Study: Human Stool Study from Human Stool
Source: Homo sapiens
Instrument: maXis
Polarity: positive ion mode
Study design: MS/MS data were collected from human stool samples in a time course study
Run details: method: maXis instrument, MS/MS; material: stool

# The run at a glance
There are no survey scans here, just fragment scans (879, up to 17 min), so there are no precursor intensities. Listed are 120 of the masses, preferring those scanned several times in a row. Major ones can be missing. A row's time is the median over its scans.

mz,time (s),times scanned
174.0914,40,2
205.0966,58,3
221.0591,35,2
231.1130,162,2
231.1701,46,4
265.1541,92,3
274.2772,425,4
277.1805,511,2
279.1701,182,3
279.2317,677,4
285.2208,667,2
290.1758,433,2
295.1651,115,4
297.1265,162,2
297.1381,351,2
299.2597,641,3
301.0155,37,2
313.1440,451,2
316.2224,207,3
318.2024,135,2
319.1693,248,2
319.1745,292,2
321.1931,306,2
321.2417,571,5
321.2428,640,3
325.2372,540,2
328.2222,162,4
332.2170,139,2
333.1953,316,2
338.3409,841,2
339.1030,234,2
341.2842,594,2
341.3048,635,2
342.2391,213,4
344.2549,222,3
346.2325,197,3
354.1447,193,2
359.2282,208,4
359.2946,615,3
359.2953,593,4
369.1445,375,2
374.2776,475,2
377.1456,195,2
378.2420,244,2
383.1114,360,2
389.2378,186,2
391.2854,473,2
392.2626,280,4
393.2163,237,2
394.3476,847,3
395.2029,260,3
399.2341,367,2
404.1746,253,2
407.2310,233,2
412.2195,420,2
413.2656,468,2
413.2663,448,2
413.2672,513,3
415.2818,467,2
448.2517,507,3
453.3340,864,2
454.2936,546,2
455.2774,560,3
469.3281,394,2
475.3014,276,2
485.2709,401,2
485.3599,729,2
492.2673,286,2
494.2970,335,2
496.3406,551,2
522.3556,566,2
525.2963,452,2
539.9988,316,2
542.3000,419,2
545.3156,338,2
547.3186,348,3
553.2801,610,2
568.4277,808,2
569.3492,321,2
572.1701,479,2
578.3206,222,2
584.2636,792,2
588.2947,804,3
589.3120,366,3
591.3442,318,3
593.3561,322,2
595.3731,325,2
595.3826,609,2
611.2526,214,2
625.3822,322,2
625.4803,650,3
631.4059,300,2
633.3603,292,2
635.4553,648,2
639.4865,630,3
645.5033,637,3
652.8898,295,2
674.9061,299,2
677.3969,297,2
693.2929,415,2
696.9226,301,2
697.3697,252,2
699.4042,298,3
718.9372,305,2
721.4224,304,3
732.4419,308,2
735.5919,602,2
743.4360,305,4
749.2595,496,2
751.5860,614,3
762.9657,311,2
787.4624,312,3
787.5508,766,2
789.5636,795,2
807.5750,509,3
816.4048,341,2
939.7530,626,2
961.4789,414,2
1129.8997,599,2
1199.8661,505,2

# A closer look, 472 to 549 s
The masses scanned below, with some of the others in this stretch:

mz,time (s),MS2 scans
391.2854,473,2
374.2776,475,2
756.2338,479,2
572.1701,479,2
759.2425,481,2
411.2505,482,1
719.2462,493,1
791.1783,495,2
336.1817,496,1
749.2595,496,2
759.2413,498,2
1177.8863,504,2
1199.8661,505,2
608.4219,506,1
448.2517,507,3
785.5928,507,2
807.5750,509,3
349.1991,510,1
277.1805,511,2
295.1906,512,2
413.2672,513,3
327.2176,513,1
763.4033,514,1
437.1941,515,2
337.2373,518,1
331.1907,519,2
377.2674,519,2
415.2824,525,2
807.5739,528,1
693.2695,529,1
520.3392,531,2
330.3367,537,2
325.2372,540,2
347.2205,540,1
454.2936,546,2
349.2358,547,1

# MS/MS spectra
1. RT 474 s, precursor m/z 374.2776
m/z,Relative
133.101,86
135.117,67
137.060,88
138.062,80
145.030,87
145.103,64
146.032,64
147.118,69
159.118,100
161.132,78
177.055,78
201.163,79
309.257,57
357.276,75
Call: Composition C24H37O3+; not identified further. The selected precursor is its M+1 isotope peak.

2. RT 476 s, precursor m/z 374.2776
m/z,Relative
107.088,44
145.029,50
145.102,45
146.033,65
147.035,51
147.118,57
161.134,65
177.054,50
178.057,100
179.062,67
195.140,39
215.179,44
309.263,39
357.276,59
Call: Best ion formula, uncertain: C24H37O3+. The selected precursor is its M+1 isotope peak.

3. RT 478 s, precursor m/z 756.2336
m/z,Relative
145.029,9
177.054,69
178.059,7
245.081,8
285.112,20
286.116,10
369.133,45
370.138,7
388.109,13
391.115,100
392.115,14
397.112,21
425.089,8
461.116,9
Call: Ranked ion formulas (unconfirmed): C33H42NO19+, score 0.56. Under C33H42NO19+: assigned product ions: 461.116 C15H25O16+, 425.089 C22H17O9+, 397.112 C18H21O10+, 392.115 C22H18NO6+, 388.109 C12H22NO13+, 369.133 C21H21O6+, 285.112 C17H17O4+, 245.081 C14H13O4+, 177.054 C10H9O3+, 145.029 C9H5O2+.

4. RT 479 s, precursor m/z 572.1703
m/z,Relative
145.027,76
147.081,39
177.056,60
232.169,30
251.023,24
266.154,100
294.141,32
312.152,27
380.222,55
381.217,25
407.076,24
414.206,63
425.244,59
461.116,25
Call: No confident match or formula.

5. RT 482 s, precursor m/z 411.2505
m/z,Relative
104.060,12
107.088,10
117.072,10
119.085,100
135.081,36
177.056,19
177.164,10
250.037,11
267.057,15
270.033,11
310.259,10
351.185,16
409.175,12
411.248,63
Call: Likely formula C24H36O4 ([M+Na]+, ion C24H36NaO4+). Another ion of the same compound would help confirm this. Estimated probability 0.81.
Assigned peaks: 119.085 C9H11+ | 135.081 C9H11O+ | 177.056 C10H9O3+ | 177.164 C13H21+ | 411.248 C24H36NaO4+ precursor

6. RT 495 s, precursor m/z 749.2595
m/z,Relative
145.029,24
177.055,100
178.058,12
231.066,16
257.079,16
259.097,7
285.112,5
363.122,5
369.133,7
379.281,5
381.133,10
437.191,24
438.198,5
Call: Best ion formula, uncertain: C43H41O12+. Estimated probability 0.53.
Assigned peaks: 145.029 C9H5O2+ | 177.055 C10H9O3+ | 231.066 C13H11O4+ | 259.097 C15H15O4+ | 285.112 C17H17O4+ | 363.122 C22H19O5+ | 369.133 C21H21O6+ | 381.133 C22H21O6+ | 437.191 C33H25O+

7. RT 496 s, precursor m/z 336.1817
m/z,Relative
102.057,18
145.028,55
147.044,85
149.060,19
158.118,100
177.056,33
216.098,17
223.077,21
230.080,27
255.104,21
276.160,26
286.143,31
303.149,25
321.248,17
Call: Likely formula C18H25NO5 ([M+H]+, ion C18H26NO5+). A better scan would help confirm this. Estimated probability 0.74.
Assigned peaks: 145.028 C9H5O2+ | 147.044 C9H7O2+ | 149.060 C9H9O2+ | 158.118 C8H16NO2+ | 177.056 C10H9O3+ | 223.077 C15H11O2+ | 276.160 C16H22NO3+ | 286.143 C17H20NO3+ | 303.149 C17H21NO4+•

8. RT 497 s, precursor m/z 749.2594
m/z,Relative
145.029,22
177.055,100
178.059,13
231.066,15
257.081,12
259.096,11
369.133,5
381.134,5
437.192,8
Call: Best ion formula, uncertain: C43H41O12+. Estimated probability 0.53.
Assigned peaks: 145.029 C9H5O2+ | 177.055 C10H9O3+ | 231.066 C13H11O4+ | 257.081 C15H13O4+ | 259.096 C15H15O4+ | 369.133 C21H21O6+ | 381.134 C22H21O6+ | 437.192 C33H25O+

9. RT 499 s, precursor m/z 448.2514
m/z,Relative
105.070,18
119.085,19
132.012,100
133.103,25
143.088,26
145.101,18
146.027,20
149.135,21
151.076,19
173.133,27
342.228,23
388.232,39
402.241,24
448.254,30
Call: Neutral losses: C2H4O2 to 388.232. Small ions: 173.133 C13H17+, 145.101 C11H13+, 105.070 C8H9+.

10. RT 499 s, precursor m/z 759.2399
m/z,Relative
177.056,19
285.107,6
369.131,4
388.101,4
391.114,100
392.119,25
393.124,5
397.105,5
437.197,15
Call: Composition C42H40NaO12+; not identified further. Estimated probability 0.99.
Assigned peaks: 177.056 C10H9O3+ | 369.131 C19H22NaO6+

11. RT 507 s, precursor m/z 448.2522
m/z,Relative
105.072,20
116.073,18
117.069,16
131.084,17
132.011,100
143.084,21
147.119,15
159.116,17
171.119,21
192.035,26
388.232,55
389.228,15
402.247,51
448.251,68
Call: Best ion formula, uncertain: C25H38NO4S+. Estimated probability 0.56.
Assigned peaks: 117.069 C9H9+ | 132.011 C4H6NO2S+ | 159.116 C12H15+ | 388.232 C23H34NO2S+ | 402.247 C24H36NO2S+ | 448.251 C25H38NO4S+ precursor

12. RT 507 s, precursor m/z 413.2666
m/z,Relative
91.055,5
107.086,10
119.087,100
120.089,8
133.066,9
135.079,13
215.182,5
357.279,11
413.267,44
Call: Likely formula C24H38O4 ([M+Na]+, ion C24H38NaO4+). Estimated probability 0.74.
Assigned peaks: 91.055 C7H7+ | 107.086 C8H11+ | 119.087 C9H11+ | 133.066 C9H9O+ | 135.079 C7H12NaO+ | 215.182 C16H23+ | 413.267 C24H38NaO4+ precursor
Chance of each structure for C24H38O4 [M+Na]+: CC(CCC(=O)O)C1CCC2C3CC(=O)C4CC(O)CCC4(C)C3CCC12C 25% | 7alpha-hydroxy-3-oxo-5beta-cholan-24-oate, CC(CCC(=O)O)C1CCC2C3C(O)CC4CC(=O)CCC4(C)C3CCC12C 14% | 12alpha-hydroxy-3-oxo-5beta-cholan-24-oate, CC(CCC(=O)O)C1CCC2C3CCC4CC(=O)CCC4(C)C3CC(O)C12C 14% | something else 47%

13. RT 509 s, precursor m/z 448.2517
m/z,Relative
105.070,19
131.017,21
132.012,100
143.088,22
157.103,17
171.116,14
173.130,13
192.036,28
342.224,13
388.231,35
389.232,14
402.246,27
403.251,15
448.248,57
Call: Neutral losses: CH2O2 to 402.246, C2H4O2 to 388.231. Small ions: 157.103 C12H13+, 105.070 C8H9+.

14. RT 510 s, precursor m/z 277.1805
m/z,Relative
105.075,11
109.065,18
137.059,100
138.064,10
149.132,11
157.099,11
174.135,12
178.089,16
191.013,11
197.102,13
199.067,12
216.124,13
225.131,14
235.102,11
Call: Best ion formula, uncertain: C17H25O3+. Much of the strong signal is not assigned to this ion.

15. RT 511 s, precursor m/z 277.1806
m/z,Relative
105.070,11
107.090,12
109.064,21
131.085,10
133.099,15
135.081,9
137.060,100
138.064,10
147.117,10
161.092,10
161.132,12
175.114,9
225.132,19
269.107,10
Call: Best ion formula, uncertain: C17H25O3+. Estimated probability 0.87.
Assigned peaks: 105.070 C8H9+ | 109.064 C7H9O+ | 131.085 C10H11+ | 135.081 C9H11O+ | 137.060 C8H9O2+ | 147.117 C11H15+ | 161.132 C12H17+

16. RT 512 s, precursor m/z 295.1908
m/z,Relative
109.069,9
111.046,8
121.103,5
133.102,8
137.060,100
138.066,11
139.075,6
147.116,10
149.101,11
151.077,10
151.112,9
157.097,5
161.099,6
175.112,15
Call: Likely formula C17H26O4 ([M+H]+, ion C17H27O4+). Estimated probability 0.79.
Assigned peaks: 133.102 C10H13+ | 137.060 C8H9O2+ | 139.075 C8H11O2+ | 151.112 C10H15O+ | 175.112 C12H15O+

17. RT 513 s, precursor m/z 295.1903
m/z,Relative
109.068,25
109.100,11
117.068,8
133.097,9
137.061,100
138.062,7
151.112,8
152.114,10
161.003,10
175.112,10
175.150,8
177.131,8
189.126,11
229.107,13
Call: Composition C17H27O4+; not identified further. Estimated probability 0.95.
Assigned peaks: 137.061 C8H9O2+ | 151.112 C10H15O+ | 175.112 C12H15O+ | 175.150 C13H19+

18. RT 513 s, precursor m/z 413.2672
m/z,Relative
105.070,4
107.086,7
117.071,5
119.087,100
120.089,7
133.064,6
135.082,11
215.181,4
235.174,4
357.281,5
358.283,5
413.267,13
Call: Likely formula C24H38O4 ([M+Na]+, ion C24H38NaO4+). Estimated probability 0.73.
Assigned peaks: 105.070 C8H9+ | 107.086 C8H11+ | 117.071 C9H9+ | 119.087 C9H11+ | 133.064 C7H10NaO+ | 135.082 C9H11O+ | 215.181 C16H23+ | 413.267 C24H38NaO4+ precursor
Chance of each structure for C24H38O4 [M+Na]+: CC(CCC(=O)O)C1CCC2C3CC(=O)C4CC(O)CCC4(C)C3CCC12C 25% | 7alpha-hydroxy-3-oxo-5beta-cholan-24-oate, CC(CCC(=O)O)C1CCC2C3C(O)CC4CC(=O)CCC4(C)C3CCC12C 14% | 12alpha-hydroxy-3-oxo-5beta-cholan-24-oate, CC(CCC(=O)O)C1CCC2C3CCC4CC(=O)CCC4(C)C3CC(O)C12C 14% | something else 47%

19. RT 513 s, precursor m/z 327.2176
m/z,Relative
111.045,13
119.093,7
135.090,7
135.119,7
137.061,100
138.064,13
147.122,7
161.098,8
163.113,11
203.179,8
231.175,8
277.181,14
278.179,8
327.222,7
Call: Best ion formula, uncertain: C18H31O5+. Estimated probability 0.52.
Assigned peaks: 111.045 C6H7O2+ | 137.061 C8H9O2+ | 161.098 C11H13O+ | 163.113 C11H15O+ | 203.179 C15H23+ | 231.175 C16H23O+ | 277.181 C17H25O3+
Chance of each structure for C18H30O5 [M+H]+: 11-(4-hydroxy-3-methoxyphenyl)undecane-1,7,9-triol, COc1cc(CCC(O)CC(O)CCCCCCO)ccc1O 5% | 1-(2-hydroxy-5-oxo-2H-furan-3-yl)dodecyl acetate, CCCCCCCCCCCC(OC(C)=O)C1=CC(=O)OC1O 3% | CCC=CCC1(C(=O)OC(C)(C)C)C(O)CCC1CC(=O)OC 3% | something else 89%

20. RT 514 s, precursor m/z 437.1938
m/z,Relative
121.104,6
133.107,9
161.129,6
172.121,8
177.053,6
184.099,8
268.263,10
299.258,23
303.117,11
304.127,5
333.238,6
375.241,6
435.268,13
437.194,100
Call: Best ion formula, uncertain: C24H30NaO6+. A better scan would help confirm this.

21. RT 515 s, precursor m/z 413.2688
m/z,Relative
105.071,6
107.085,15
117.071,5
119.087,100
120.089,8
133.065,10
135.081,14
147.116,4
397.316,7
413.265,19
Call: Best ion formula, uncertain: C24H38NaO4+. Estimated probability 0.81.
Assigned peaks: 107.085 C8H11+ | 117.071 C9H9+ | 119.087 C9H11+ | 133.065 C9H9O+ | 135.081 C9H11O+ | 413.265 C24H38NaO4+ precursor
Chance of each structure for C24H38O4 [M+Na]+: Apocholic acid, CC(CCC(=O)O)C1CCC2=C3CCC4CC(O)CCC4(C)C3CC(O)C21C 21% | 7alpha-hydroxy-3-oxo-5beta-cholan-24-oate, CC(CCC(=O)O)C1CCC2C3C(O)CC4CC(=O)CCC4(C)C3CCC12C 18% | CC(CCC(=O)O)C1CCC2C3CC(=O)C4CC(O)CCC4(C)C3CCC12C 13% | 3beta-Hydroxy-11-oxo-5beta-cholan-24-oic Acid, CC(CCC(=O)O)C1CCC2C3CCC4CC(O)CCC4(C)C3C(=O)CC12C 5% | something else 43%

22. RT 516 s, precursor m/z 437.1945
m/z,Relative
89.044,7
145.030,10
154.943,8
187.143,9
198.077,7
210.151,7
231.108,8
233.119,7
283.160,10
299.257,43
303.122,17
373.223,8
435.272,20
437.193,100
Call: Best ion formula, uncertain: C24H30NaO6+. A better scan would help confirm this.

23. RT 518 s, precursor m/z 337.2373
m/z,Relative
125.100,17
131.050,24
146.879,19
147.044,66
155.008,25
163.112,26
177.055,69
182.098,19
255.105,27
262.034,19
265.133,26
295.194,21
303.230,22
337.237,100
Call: Composition C20H33O4+; not identified further. Much of the strong signal is not assigned to this ion.

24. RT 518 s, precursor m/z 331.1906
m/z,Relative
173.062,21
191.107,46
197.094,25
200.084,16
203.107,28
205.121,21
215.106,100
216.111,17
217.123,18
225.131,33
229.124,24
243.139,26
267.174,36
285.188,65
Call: [M+H]+ of C20H26O4; best candidate, uncertain: Carnosol, CC(C)c1cc2c(c(O)c1O)C13CCCC(C)(C)C1CC2OC3=O. Estimated probability 0.62.
Assigned peaks: 191.107 C12H15O2+ | 200.084 C13H12O2+• | 203.107 C13H15O2+ | 215.106 C14H15O2+ | 217.123 C14H17O2+ | 229.124 C15H17O2+ | 243.139 C16H19O2+ | 267.174 C19H23O+
Chance of each structure for C20H26O4 [M+H]+: Carnosol, CC(C)c1cc2c(c(O)c1O)C13CCCC(C)(C)C1CC2OC3=O 62% | CC(C)c1cc2c(c(O)c1O)C1C3CCC(C)(C)C1CC2OC3=O 5% | CC(C)c1cc(O)c2c(c1O)C1CC3C(C)(C)CCCC23C(=O)O1 4% | CC(C)C1=CC(=O)C2=C(CCC3C(C)(C)CCCC23C(=O)O)C1=O 3% | something else 26%

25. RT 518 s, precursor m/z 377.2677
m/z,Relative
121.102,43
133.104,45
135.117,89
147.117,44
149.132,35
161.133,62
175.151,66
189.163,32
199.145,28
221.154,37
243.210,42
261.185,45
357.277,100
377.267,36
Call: Best ion formula, uncertain: C23H37O4+. Estimated probability 0.87. Likely class: Steroids and steroid derivatives.
Assigned peaks: 121.102 C9H13+ | 135.117 C10H15+ | 147.117 C11H15+ | 149.132 C11H17+ | 161.133 C12H17+ | 221.154 C14H21O2+ | 243.210 C18H27+ | 261.185 C17H25O2+ | 377.267 C23H37O4+ precursor

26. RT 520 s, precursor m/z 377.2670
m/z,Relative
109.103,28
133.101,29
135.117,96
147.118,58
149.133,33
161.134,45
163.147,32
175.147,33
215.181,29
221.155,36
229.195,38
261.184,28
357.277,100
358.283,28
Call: Best ion formula, uncertain: C23H37O4+. A better scan would help confirm this. Estimated probability 0.63.
Assigned peaks: 133.101 C10H13+ | 135.117 C10H15+ | 147.118 C11H15+ | 149.133 C11H17+ | 161.134 C12H17+ | 163.147 C12H19+ | 215.181 C16H23+ | 221.155 C14H21O2+ | 229.195 C17H25+

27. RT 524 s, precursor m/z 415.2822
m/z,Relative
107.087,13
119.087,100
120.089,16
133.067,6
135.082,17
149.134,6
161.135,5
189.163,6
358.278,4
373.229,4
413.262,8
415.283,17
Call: Composition C24H40NaO4+; not identified further. Estimated probability 0.97.
Assigned peaks: 119.087 C9H11+ | 135.082 C9H11O+ | 149.134 C11H17+ | 189.163 C14H21+ | 415.283 C24H40NaO4+ precursor
Chance of each structure for C24H40O4 [M+Na]+: Deoxycholic acid, CC(CCC(=O)O)C1CCC2C3CCC4CC(O)CCC4(C)C3CC(O)C12C 38% | ChenoDeoxyCholic acid, CC(CCC(=O)O)C1CCC2C3C(O)CC4CC(O)CCC4(C)C3CCC12C 10% | something else 52%

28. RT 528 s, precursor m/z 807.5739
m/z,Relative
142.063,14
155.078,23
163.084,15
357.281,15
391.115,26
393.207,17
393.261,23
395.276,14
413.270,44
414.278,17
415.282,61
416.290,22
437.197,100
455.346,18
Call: Best ion formula, uncertain: C48H80NaO8+.

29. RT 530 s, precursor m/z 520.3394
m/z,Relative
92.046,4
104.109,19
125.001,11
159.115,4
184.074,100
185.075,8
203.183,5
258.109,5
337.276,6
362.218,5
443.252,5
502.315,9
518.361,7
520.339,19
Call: A weak lead: LPC 18:2, C26H50NO7P, [M+H]+. Estimated probability 0.61.
Assigned peaks: 125.001 C2H6O4P+ | 184.074 C5H15NO4P+ | 337.276 C21H37O3+ | 520.339 C26H51NO7P+ precursor

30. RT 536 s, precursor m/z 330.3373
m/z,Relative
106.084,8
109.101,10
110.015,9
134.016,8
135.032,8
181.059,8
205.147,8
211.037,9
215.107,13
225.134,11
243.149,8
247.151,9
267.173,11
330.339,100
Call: Best ion formula, uncertain: C20H44NO2+. A better scan would help confirm this.

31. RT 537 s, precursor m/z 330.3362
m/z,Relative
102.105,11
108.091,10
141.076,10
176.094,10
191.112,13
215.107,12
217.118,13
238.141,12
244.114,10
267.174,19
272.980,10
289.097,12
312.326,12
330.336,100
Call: Best ion formula, uncertain: C20H44NO2+.

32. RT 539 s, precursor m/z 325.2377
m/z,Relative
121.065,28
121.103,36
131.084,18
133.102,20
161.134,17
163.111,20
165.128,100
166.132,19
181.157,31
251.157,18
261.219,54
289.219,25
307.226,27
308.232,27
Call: Composition C19H33O4+; not identified further. A better scan would help confirm this.

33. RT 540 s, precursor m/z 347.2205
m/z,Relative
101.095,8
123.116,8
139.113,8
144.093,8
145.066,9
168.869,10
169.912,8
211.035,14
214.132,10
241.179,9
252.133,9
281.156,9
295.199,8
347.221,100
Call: Best ion formula, uncertain: C21H31O4+. A better scan would help confirm this.

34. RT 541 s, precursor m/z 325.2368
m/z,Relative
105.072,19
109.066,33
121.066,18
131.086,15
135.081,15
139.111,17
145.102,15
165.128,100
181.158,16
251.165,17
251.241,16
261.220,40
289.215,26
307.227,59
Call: Likely formula C19H32O4 ([M+H]+, ion C19H33O4+). Estimated probability 0.82.
Assigned peaks: 109.066 C7H9O+ | 131.086 C10H11+ | 135.081 C9H11O+ | 145.102 C11H13+ | 165.128 C11H17O+ | 181.158 C12H21O+ | 251.165 C15H23O3+ | 261.220 C18H29O+ | 307.227 C19H31O3+

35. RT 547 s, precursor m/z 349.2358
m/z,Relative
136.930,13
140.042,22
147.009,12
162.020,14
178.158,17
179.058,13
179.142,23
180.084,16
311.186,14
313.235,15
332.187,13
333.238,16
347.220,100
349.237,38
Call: Best ion formula, uncertain: C21H33O4+. A better scan would help confirm this. Much of the strong signal is not assigned to this ion.

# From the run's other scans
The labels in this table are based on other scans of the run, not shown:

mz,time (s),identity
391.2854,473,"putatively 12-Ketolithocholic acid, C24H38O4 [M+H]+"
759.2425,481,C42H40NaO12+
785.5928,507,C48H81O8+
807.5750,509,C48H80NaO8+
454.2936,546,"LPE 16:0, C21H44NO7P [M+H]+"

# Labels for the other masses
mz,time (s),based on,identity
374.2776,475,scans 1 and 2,perhaps an isotope peak of C24H37O3+
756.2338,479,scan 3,not assigned
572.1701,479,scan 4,not assigned
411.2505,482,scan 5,probably C24H36O4 [M+Na]+
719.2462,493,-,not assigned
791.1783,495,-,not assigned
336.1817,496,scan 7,probably C18H25NO5 [M+H]+
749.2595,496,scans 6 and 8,tentatively C43H41O12+
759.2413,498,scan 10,C42H40NaO12+
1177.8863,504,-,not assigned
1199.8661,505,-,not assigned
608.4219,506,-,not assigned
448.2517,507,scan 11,tentatively C25H38NO4S+
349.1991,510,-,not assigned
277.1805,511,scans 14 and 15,tentatively C17H25O3+ (the spectrum may be mixed)
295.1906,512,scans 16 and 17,probably C17H26O4 [M+H]+
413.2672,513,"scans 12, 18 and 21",probably C24H38O4 [M+Na]+
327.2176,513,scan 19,tentatively C18H31O5+
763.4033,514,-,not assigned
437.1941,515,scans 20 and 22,tentatively C24H30NaO6+
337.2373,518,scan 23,probably C20H33O4+ (the spectrum may be mixed)
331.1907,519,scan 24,"tentatively Carnosol, C20H26O4 [M+H]+"
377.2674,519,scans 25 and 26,tentatively C23H37O4+
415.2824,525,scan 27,C24H40NaO4+
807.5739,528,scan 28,tentatively C48H80NaO8+
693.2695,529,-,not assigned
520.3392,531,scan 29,"tentatively LPC 18:2, C26H50NO7P [M+H]+"
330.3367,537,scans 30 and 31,tentatively C20H44NO2+
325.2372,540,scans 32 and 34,probably C19H32O4 [M+H]+
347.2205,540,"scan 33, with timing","tentatively C21H31O4+, though it may just be [M+Na]+ of the molecule that gives 325.2372 (C19H32O4)"
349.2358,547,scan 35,tentatively C21H33O4+ (the spectrum may be mixed)